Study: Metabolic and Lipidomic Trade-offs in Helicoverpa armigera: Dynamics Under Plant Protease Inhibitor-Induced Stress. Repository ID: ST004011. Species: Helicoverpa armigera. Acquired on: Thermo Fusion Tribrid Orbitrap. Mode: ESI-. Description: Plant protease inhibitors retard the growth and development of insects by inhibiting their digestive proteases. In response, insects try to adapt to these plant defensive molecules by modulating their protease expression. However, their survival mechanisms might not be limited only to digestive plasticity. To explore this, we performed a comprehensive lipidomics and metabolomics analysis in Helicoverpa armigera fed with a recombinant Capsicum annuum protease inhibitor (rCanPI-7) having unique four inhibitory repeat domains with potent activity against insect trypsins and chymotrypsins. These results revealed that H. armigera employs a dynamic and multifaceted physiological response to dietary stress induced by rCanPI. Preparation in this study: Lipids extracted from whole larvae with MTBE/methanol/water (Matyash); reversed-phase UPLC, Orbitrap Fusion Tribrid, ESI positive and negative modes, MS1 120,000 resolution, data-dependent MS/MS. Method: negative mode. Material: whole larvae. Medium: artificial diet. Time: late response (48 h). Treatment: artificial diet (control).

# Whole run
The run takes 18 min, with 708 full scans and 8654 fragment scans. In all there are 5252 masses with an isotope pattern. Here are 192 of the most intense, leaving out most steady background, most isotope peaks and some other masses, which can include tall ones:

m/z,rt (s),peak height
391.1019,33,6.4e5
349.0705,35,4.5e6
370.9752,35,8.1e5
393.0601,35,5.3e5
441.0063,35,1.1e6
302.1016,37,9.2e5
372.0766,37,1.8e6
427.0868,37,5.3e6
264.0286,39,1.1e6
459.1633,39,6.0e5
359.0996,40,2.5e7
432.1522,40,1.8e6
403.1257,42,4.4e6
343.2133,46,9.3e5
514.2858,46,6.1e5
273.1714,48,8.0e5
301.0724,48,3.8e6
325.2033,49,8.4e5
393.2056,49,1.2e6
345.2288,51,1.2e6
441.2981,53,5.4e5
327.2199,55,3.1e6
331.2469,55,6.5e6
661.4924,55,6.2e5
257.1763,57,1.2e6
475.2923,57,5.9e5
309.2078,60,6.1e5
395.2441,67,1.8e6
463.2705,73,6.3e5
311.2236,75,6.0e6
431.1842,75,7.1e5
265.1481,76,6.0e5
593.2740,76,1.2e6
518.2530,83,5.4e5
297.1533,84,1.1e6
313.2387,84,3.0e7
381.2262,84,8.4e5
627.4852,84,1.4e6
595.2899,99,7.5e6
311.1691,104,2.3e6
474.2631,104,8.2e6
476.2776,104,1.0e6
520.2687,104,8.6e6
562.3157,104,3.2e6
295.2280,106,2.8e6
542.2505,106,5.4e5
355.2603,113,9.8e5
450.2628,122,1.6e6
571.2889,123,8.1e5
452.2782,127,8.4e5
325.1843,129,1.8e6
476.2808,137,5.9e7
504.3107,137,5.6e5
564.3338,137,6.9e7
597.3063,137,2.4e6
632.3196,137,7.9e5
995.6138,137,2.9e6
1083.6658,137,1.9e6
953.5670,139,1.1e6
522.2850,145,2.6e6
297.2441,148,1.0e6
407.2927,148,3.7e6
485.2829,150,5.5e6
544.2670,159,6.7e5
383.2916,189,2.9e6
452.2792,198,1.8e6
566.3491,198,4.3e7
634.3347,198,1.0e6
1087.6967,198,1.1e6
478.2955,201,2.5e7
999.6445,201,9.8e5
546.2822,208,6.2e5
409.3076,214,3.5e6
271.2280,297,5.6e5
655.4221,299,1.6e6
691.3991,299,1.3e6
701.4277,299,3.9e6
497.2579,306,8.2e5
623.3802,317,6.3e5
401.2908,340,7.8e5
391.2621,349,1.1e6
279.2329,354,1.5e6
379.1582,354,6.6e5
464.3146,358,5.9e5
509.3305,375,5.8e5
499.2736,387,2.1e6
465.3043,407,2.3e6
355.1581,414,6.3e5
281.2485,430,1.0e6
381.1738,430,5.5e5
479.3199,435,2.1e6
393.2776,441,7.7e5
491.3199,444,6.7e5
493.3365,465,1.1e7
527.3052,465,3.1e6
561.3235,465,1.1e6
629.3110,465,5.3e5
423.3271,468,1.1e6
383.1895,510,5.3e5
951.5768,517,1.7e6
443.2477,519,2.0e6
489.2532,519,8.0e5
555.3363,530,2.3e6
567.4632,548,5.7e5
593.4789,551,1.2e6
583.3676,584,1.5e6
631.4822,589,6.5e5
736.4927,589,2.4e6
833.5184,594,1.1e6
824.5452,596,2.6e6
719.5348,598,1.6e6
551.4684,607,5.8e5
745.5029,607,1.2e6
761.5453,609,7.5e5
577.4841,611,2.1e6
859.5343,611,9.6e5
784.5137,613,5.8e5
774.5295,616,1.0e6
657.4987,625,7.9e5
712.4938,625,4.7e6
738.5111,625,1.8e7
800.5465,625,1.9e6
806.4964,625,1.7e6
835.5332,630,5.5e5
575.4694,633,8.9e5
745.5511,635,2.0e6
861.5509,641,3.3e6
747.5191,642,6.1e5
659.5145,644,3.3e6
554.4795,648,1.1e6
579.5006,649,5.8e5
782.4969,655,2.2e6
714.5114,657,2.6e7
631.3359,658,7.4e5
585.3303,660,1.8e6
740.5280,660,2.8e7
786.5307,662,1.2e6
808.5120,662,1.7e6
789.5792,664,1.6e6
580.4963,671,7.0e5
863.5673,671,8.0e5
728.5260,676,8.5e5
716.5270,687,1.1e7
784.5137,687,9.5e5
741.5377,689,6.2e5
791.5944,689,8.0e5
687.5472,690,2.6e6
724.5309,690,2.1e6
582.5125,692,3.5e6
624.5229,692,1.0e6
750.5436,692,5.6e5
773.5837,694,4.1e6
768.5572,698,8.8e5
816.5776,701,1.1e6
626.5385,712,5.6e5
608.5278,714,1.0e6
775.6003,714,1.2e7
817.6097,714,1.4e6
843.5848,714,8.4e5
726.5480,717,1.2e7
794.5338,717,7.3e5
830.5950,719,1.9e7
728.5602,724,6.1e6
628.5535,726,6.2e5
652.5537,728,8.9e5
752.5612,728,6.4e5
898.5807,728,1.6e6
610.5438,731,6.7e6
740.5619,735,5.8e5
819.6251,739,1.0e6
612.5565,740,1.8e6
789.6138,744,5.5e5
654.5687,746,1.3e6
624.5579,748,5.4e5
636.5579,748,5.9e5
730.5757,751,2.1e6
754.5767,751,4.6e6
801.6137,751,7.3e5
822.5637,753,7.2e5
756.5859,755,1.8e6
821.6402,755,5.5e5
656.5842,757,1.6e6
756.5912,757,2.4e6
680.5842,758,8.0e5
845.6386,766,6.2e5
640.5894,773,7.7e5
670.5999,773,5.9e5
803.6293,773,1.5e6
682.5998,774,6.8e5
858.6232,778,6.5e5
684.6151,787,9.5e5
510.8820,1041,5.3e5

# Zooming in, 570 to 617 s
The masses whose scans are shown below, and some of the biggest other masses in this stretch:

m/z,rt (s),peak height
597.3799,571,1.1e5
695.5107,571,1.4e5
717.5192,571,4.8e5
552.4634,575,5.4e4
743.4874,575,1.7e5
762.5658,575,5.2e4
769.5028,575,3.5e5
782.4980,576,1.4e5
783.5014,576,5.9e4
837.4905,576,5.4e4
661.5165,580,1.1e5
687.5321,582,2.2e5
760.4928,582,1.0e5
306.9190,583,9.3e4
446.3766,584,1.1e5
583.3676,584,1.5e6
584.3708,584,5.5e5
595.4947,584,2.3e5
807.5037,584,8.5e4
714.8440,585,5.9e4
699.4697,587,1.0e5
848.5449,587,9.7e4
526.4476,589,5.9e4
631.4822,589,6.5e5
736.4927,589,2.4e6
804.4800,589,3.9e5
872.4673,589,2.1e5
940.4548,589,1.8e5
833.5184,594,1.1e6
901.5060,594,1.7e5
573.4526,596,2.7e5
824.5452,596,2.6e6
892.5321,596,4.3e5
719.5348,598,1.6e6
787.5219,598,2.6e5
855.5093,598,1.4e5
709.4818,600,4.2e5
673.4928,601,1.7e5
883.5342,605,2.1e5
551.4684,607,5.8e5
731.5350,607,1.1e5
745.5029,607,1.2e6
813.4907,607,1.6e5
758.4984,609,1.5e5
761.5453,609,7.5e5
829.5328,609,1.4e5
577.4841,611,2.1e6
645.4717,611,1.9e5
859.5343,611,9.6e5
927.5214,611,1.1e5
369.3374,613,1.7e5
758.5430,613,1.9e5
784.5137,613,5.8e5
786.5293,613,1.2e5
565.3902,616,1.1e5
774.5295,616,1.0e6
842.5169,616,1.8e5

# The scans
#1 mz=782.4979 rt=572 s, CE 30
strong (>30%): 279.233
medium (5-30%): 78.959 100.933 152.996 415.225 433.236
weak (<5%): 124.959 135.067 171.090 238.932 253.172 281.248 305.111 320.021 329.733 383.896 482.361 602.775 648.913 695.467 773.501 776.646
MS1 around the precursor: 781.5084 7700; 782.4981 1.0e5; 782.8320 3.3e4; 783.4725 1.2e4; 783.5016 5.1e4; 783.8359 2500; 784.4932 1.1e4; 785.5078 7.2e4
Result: Ion C42H73NO10P-, likely [M-H]- of C42H74NO10P; structure open. Estimated probability 0.94. Class: Glycerophospholipids.
Peaks:
  78.959 O3P-
  152.996 C3H6O5P-
  279.233 C18H31O2-
  415.225 C21H36O6P-
  433.236 C21H38O7P-
  695.467 C39H68O8P- loss of C3H5NO2

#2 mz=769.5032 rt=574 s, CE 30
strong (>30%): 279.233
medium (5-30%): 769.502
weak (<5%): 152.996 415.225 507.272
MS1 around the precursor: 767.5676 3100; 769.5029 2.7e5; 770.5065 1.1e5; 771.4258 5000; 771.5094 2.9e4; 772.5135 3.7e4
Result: Ion C42H74O10P-, likely [M-H]- of C42H75O10P; structure open. Estimated probability 1.00. Class: Glycerophospholipids.
Peaks:
  152.996 C3H6O5P-
  279.233 C18H31O2-
  769.502 C42H74O10P- precursor

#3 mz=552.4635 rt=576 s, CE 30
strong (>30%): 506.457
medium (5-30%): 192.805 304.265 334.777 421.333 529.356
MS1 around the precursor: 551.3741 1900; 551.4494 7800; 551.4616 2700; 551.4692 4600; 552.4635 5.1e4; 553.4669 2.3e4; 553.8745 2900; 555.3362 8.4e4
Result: The ion is C33H62NO5-. Estimated probability 0.92.
Peaks:
  304.265 C20H34NO-
  421.333 C26H45O4- loss of C7H17NO
  506.457 C32H60NO3- loss of CH2O2

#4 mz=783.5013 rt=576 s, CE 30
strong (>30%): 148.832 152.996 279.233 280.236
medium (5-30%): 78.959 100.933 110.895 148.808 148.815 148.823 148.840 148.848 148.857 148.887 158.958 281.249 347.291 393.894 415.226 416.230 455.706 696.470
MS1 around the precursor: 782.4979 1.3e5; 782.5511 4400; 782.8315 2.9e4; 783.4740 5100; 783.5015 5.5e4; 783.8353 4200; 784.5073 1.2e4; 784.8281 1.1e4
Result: The ion is C42H73NO10P-. What was isolated is the M+1 isotope of that ion.

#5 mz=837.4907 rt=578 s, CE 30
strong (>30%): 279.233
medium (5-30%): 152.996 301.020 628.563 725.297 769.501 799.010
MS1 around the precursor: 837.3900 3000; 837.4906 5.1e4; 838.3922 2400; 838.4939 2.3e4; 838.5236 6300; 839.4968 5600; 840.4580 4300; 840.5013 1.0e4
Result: Appears at about the same time as scan 2, and the two masses fit one molecule, C42H75O10P, as [M-H]- there and [M-H+HCOONa]- here. That would make the ion C43H75NaO12P-.
Peaks:
  279.233 C18H31O2-

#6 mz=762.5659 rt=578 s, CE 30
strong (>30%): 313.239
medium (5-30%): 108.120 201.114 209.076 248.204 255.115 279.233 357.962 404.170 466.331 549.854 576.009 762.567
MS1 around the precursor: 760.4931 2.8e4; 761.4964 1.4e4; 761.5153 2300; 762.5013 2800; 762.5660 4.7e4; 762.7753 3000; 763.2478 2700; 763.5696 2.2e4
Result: Best ion formula, uncertain: C41H81NO9P-. Estimated probability 0.79.
Peaks:
  201.114 C10H17O4-
  255.115 C13H20O3P-
  279.233 C18H31O2-
  313.239 C18H33O4-
  466.331 C23H49NO6P-
  762.567 C41H81NO9P- precursor

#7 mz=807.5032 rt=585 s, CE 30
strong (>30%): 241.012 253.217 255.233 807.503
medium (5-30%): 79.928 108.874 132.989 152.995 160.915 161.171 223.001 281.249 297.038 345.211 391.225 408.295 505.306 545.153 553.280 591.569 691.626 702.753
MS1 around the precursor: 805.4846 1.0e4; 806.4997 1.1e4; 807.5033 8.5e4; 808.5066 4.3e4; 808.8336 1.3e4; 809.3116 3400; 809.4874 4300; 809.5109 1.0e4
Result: Level 3: PI 16:0_16:1 | C41H77O13P | [M-H]-. Double-bond positions are not determined.
Peaks:
  152.995 C3H6O5P-
  223.001 C6H8O7P-
  241.012 C6H10O8P-
  253.217 C16H29O2-
  255.233 C16H31O2-
  281.249 C18H33O2-
  297.038 C9H14O9P-
  391.225 C19H36O6P-
  553.280 C25H46O11P-
  807.503 C41H76O13P- precursor

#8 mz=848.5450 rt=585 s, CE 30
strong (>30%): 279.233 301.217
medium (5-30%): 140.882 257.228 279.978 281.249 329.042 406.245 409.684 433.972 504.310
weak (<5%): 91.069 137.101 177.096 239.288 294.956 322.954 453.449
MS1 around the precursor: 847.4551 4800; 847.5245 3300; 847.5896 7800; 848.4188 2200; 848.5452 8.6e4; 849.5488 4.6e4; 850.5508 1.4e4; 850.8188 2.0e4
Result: Ion C47H79NO10P-, likely [M+HCOO]- of C46H78NO8P; structure open. Estimated probability 0.95. Class: Glycerophospholipids.
Peaks:
  257.228 C19H29-
  279.233 C18H31O2-
  281.249 C18H33O2-
  301.217 C20H29O2-
  453.449 C33H57-
  504.310 C25H47NO7P-

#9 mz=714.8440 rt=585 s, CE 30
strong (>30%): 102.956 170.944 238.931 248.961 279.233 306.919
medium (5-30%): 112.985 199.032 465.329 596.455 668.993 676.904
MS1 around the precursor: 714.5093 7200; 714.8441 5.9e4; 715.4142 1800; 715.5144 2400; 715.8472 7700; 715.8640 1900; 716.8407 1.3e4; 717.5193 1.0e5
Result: Likely salt cluster ion: C10H10O20ClNa10-. Estimated probability 0.77.

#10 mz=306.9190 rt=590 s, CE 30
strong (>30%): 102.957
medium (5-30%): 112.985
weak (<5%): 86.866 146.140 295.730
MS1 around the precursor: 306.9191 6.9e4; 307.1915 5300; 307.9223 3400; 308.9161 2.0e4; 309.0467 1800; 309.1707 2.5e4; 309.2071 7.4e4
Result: Likely inorganic or metal-containing ion. Estimated probability 0.65.

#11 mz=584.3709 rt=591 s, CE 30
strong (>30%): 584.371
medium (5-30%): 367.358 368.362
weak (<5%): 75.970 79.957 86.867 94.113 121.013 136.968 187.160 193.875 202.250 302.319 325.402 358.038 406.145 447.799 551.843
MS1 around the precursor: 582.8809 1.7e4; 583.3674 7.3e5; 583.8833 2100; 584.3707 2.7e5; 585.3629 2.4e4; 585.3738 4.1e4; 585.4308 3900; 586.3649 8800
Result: Best ion formula, uncertain: C32H55O7S-. What was isolated is the M+1 isotope of that ion.

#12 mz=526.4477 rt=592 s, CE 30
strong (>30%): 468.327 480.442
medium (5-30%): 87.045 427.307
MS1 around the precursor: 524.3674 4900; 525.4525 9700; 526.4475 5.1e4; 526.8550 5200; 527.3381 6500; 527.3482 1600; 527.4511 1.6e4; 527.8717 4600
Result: The ion is C31H60NO5-. Estimated probability 0.98.
Peaks:
  87.045 C4H7O2-
  480.442 C30H58NO3- loss of CH2O2

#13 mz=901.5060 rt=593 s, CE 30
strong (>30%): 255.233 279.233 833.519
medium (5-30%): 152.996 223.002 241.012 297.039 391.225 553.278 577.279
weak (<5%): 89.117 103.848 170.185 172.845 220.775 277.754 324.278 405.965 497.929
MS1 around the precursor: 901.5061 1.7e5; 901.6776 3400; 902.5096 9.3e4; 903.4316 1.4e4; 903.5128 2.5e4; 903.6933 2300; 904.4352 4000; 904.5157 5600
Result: The ion is C44H79NaO15P-. Estimated probability 0.98. Class: Glycerophospholipids. This ion alone may not settle the call.
Peaks:
  255.233 C16H31O2-
  279.233 C18H31O2-

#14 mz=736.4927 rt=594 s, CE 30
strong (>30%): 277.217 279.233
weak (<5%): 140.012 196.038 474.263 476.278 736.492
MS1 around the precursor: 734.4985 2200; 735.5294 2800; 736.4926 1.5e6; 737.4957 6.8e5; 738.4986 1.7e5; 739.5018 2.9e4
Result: PE 18:2_18:3, C41H72NO8P, [M-H]-; phosphatidylethanolamine by its class-specific fragments. Chain lengths come from the fragments; sn-positions and double-bond positions are open.
Peaks:
  140.012 C2H7NO4P-
  277.217 C18H29O2-
  279.233 C18H31O2-
  736.492 C41H71NO8P- precursor

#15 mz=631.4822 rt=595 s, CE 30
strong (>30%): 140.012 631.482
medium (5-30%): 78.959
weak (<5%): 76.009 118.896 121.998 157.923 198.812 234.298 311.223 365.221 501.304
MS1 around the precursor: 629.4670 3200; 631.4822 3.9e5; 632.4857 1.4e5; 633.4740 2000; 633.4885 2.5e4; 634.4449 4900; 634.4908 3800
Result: Lipid PE-Cer 32:1;O2 (C34H69N2O6P, [M-H]-); chains and positions are not fixed. Estimated probability 0.93.
Peaks:
  78.959 O3P-
  140.012 C2H7NO4P-
  631.482 C34H68N2O6P- precursor

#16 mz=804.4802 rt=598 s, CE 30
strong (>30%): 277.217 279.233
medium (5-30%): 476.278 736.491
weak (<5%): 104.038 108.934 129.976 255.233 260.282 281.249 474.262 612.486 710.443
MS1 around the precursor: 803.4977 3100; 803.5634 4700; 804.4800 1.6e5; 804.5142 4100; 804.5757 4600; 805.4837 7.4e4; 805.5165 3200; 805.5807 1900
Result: Appears at about the same time as scan 14, and together they fit one molecule, C41H72NO8P, as [M-H]- there and [M-H+HCOONa]- here. Lipid PE 36:5 (C41H72NO8P, [M-H+HCOONa]-); chains and positions are not fixed. This ion alone may not settle the call. Estimated probability 0.91.
Peaks:
  277.217 C18H29O2-
  279.233 C18H31O2-
  281.249 C18H33O2-

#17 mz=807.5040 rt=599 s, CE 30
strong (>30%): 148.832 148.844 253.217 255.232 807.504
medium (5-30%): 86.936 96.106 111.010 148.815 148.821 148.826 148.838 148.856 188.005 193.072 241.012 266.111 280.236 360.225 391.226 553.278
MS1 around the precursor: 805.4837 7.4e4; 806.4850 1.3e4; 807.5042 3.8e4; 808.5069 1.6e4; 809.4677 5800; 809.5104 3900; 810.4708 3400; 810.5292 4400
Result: Fragments are those of a phosphatidylinositol. Mass fits PI 16:0_16:1, C41H77O13P, as [M-H]-. Chain lengths come from the fragments; sn-positions and double-bond positions are open.
Peaks:
  111.010 C5H3O3-
  193.072 C7H13O6-
  241.012 C6H10O8P-
  253.217 C16H29O2-
  255.232 C16H31O2-
  266.111 C21H14-•
  553.278 C25H46O11P-
  807.504 C41H76O13P- precursor

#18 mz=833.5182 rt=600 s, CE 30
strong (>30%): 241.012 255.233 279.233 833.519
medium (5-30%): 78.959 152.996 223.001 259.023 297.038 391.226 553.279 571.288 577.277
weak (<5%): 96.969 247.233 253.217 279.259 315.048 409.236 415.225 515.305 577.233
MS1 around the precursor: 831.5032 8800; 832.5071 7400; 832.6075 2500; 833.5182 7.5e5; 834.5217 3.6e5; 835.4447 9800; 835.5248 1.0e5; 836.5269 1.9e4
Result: Fragments are those of a phosphatidylinositol. Mass fits PI 16:0_18:2, C43H79O13P, as [M-H]-. Chain lengths come from the fragments; sn-positions and double-bond positions are open.
Peaks:
  78.959 O3P-
  152.996 C3H6O5P-
  223.001 C6H8O7P-
  241.012 C6H10O8P-
  255.233 C16H31O2-
  259.023 C6H12O9P-
  279.233 C18H31O2-
  297.038 C9H14O9P-
  315.048 C9H16O10P-
  415.225 C21H36O6P-
  553.279 C25H46O11P-
  571.288 C25H48O12P-
  577.277 C27H46O11P-
  833.519 C43H78O13P- precursor

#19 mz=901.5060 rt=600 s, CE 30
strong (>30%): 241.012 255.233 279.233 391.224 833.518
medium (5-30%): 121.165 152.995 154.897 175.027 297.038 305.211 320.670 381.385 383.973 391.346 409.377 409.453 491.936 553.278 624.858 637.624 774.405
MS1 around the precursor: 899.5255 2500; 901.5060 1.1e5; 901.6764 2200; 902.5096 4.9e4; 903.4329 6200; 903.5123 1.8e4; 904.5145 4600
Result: Comes out with scan 18, and together they fit one molecule, C43H79O13P, as [M-H]- there and [M-H+HCOONa]- here. The ion is then C44H79NaO15P-.
Peaks:
  255.233 C16H31O2-
  279.233 C18H31O2-

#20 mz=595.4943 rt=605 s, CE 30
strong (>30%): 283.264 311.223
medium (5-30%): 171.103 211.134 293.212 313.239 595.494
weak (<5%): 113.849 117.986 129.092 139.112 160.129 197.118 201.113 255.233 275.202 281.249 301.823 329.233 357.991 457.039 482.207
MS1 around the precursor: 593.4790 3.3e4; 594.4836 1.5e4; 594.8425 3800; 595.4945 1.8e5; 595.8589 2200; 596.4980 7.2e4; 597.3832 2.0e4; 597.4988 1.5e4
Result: The ion is C36H67O6-. Estimated probability 0.99. Class: Fatty Acyls.
Peaks:
  171.103 C9H15O3-
  211.134 C12H19O3-
  283.264 C18H35O2-
  293.212 C18H29O3-
  311.223 C18H31O4-
  313.239 C18H33O4-
  329.233 C18H33O5-
  595.494 C36H67O6- precursor

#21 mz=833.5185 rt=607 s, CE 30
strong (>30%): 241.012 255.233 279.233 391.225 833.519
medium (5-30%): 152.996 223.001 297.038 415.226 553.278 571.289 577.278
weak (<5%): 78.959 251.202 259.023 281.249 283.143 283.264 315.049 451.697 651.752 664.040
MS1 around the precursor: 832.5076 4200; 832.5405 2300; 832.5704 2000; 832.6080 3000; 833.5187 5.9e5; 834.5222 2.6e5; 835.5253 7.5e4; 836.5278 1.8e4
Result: [M-H]- of PI 16:0_18:2, C43H79O13P (rule-based lipid annotation). Chain lengths come from the fragments; sn-positions and double-bond positions are open.
Peaks:
  78.959 O3P-
  152.996 C3H6O5P-
  223.001 C6H8O7P-
  241.012 C6H10O8P-
  255.233 C16H31O2-
  279.233 C18H31O2-
  281.249 C18H33O2-
  297.038 C9H14O9P-
  315.049 C9H16O10P-
  553.278 C25H46O11P-
  571.289 C25H48O12P-
  577.278 C27H46O11P-
  833.519 C43H78O13P- precursor

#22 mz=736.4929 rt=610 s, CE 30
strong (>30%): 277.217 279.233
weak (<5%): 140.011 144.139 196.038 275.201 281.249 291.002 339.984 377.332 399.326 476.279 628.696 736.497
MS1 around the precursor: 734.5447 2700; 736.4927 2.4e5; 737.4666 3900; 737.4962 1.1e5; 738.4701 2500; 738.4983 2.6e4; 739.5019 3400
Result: Lipid: PE 18:2_18:3 (C41H72NO8P, [M-H]-).
Peaks:
  140.011 C2H7NO4P-
  277.217 C18H29O2-
  279.233 C18H31O2-
  736.497 C41H71NO8P- precursor

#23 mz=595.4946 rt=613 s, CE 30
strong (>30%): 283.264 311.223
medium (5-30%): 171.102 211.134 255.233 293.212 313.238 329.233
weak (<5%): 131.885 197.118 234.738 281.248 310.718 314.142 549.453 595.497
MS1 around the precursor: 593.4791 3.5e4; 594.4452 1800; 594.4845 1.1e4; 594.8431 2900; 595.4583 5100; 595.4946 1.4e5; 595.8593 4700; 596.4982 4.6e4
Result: The ion is C36H67O6-. Estimated probability 0.99. Class: Fatty Acyls.
Peaks:
  171.102 C9H15O3-
  211.134 C12H19O3-
  255.233 C16H31O2-
  283.264 C18H35O2-
  293.212 C18H29O3-
  311.223 C18H31O4-
  313.238 C18H33O4-
  329.233 C18H33O5-
  595.497 C36H67O6- precursor

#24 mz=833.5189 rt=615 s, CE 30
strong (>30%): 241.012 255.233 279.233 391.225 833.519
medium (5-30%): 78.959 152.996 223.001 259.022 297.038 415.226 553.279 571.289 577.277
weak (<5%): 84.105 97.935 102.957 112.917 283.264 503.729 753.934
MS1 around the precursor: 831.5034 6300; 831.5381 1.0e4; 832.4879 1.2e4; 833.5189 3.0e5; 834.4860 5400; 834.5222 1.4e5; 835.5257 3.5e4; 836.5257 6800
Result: Level 3: PI 16:0_18:2 | C43H79O13P | [M-H]-. Double-bond positions are not determined.
Peaks:
  78.959 O3P-
  152.996 C3H6O5P-
  223.001 C6H8O7P-
  241.012 C6H10O8P-
  255.233 C16H31O2-
  259.022 C6H12O9P-
  279.233 C18H31O2-
  283.264 C18H35O2-
  297.038 C9H14O9P-
  553.279 C25H46O11P-
  571.289 C25H48O12P-
  577.277 C27H46O11P-
  833.519 C43H78O13P- precursor

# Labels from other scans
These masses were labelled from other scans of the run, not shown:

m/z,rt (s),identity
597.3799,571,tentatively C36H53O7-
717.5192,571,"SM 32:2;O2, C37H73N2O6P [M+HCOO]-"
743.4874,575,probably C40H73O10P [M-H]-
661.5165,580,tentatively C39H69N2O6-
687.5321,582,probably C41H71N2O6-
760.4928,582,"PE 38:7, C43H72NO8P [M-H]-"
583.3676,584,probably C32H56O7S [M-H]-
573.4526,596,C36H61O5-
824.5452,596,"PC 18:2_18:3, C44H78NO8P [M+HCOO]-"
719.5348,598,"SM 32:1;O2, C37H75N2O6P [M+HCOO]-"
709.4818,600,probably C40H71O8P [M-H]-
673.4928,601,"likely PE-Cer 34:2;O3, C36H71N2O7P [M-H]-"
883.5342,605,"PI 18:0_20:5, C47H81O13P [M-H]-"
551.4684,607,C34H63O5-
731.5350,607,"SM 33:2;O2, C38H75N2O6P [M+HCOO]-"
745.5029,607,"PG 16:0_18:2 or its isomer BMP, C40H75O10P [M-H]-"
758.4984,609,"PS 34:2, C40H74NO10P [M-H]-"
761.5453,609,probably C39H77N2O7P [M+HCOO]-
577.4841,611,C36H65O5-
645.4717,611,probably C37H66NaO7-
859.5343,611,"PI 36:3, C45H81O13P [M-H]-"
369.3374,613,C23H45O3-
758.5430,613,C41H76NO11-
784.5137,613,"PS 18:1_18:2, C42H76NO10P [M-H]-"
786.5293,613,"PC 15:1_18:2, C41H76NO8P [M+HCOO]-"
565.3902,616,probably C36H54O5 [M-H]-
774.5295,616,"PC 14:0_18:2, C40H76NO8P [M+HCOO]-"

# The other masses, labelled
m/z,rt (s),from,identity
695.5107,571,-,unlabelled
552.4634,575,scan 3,C33H62NO5-
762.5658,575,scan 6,tentatively C41H81NO9P-
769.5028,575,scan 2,probably C42H75O10P [M-H]-
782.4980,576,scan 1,probably C42H74NO10P [M-H]-
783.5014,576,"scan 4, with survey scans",probably an isotope peak of 782.4980
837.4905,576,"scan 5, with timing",probably [M-H+HCOONa]- of the molecule that gives 769.5028 (C42H75O10P)
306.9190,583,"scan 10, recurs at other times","probably an inorganic or metal-containing ion (perhaps background, or a peak's tail)"
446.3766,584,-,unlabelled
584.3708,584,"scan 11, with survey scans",probably an isotope peak of 583.3676
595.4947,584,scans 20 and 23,C36H67O6-
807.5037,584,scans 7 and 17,"PI 16:0_16:1, C41H77O13P [M-H]-"
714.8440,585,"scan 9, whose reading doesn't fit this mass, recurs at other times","unlabelled (perhaps background, or a peak's tail)"
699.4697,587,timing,probably [M-H+HCOONa]- of the molecule that gives 631.4822 (PE-Cer 32:1;O2)
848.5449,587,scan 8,probably C46H78NO8P [M+HCOO]-
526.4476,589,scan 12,C31H60NO5-
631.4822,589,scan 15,"PE-Cer 32:1;O2, C34H69N2O6P [M-H]-"
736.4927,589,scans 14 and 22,"PE 18:2_18:3, C41H72NO8P [M-H]-"
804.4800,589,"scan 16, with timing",probably [M-H+HCOONa]- of the molecule that gives 736.4927 (PE 18:2_18:3)
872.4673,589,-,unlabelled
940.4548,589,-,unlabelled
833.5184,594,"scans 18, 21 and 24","PI 16:0_18:2, C43H79O13P [M-H]-"
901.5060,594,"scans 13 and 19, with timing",probably [M-H+HCOONa]- of the molecule that gives 833.5184 (PI 16:0_18:2)
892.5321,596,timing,probably [M+HCOO+HCOONa]- of the molecule that gives 824.5452 (PC 18:2_18:3)
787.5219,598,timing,probably [M+HCOO+HCOONa]- of the molecule that gives 719.5348 (SM 32:1;O2)
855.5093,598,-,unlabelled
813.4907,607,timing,probably [M-H+HCOONa]- of the molecule that gives 745.5029 (PG 16:0_18:2 or its isomer BMP)
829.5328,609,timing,probably [M+HCOO+HCOONa]- of the molecule that gives 761.5453 (C39H77N2O7P)
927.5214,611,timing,probably [M-H+HCOONa]- of the molecule that gives 859.5343 (PI 36:3)
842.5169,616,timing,probably [M+HCOO+HCOONa]- of the molecule that gives 774.5295 (PC 14:0_18:2)

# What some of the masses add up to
- At 575 s, 2 masses probably come from one molecule, C42H75O10P: 769.5028 [M-H]- and 837.4905 [M-H+HCOONa]-.
- At 589 s, 2 masses probably come from one molecule, PE 18:2_18:3 (C41H72NO8P): 736.4927 [M-H]- and 804.4800 [M-H+HCOONa]-.
- At 589 s, 2 masses probably come from one molecule, PE-Cer 32:1;O2 (C34H69N2O6P): 631.4822 [M-H]- and 699.4697 [M-H+HCOONa]-.
- At 594 s, 2 masses probably come from one molecule, PI 16:0_18:2 (C43H79O13P): 833.5184 [M-H]- and 901.5060 [M-H+HCOONa]-.
- At 596 s, 2 masses probably come from one molecule, PC 18:2_18:3 (C44H78NO8P): 824.5452 [M+HCOO]- and 892.5321 [M+HCOO+HCOONa]-.
- At 598 s, 2 masses probably come from one molecule, SM 32:1;O2 (C37H75N2O6P): 719.5348 [M+HCOO]- and 787.5219 [M+HCOO+HCOONa]-.
- At 607 s, 2 masses probably come from one molecule, PG 16:0_18:2 or its isomer BMP (C40H75O10P): 745.5029 [M-H]- and 813.4907 [M-H+HCOONa]-.
- At 609 s, 2 masses probably come from one molecule, C39H77N2O7P: 761.5453 [M+HCOO]- and 829.5328 [M+HCOO+HCOONa]-.
- At 611 s, 2 masses probably come from one molecule, PI 36:3 (C45H81O13P): 859.5343 [M-H]- and 927.5214 [M-H+HCOONa]-.
- At 616 s, 2 masses probably come from one molecule, PC 14:0_18:2 (C40H76NO8P): 774.5295 [M+HCOO]- and 842.5169 [M+HCOO+HCOONa]-.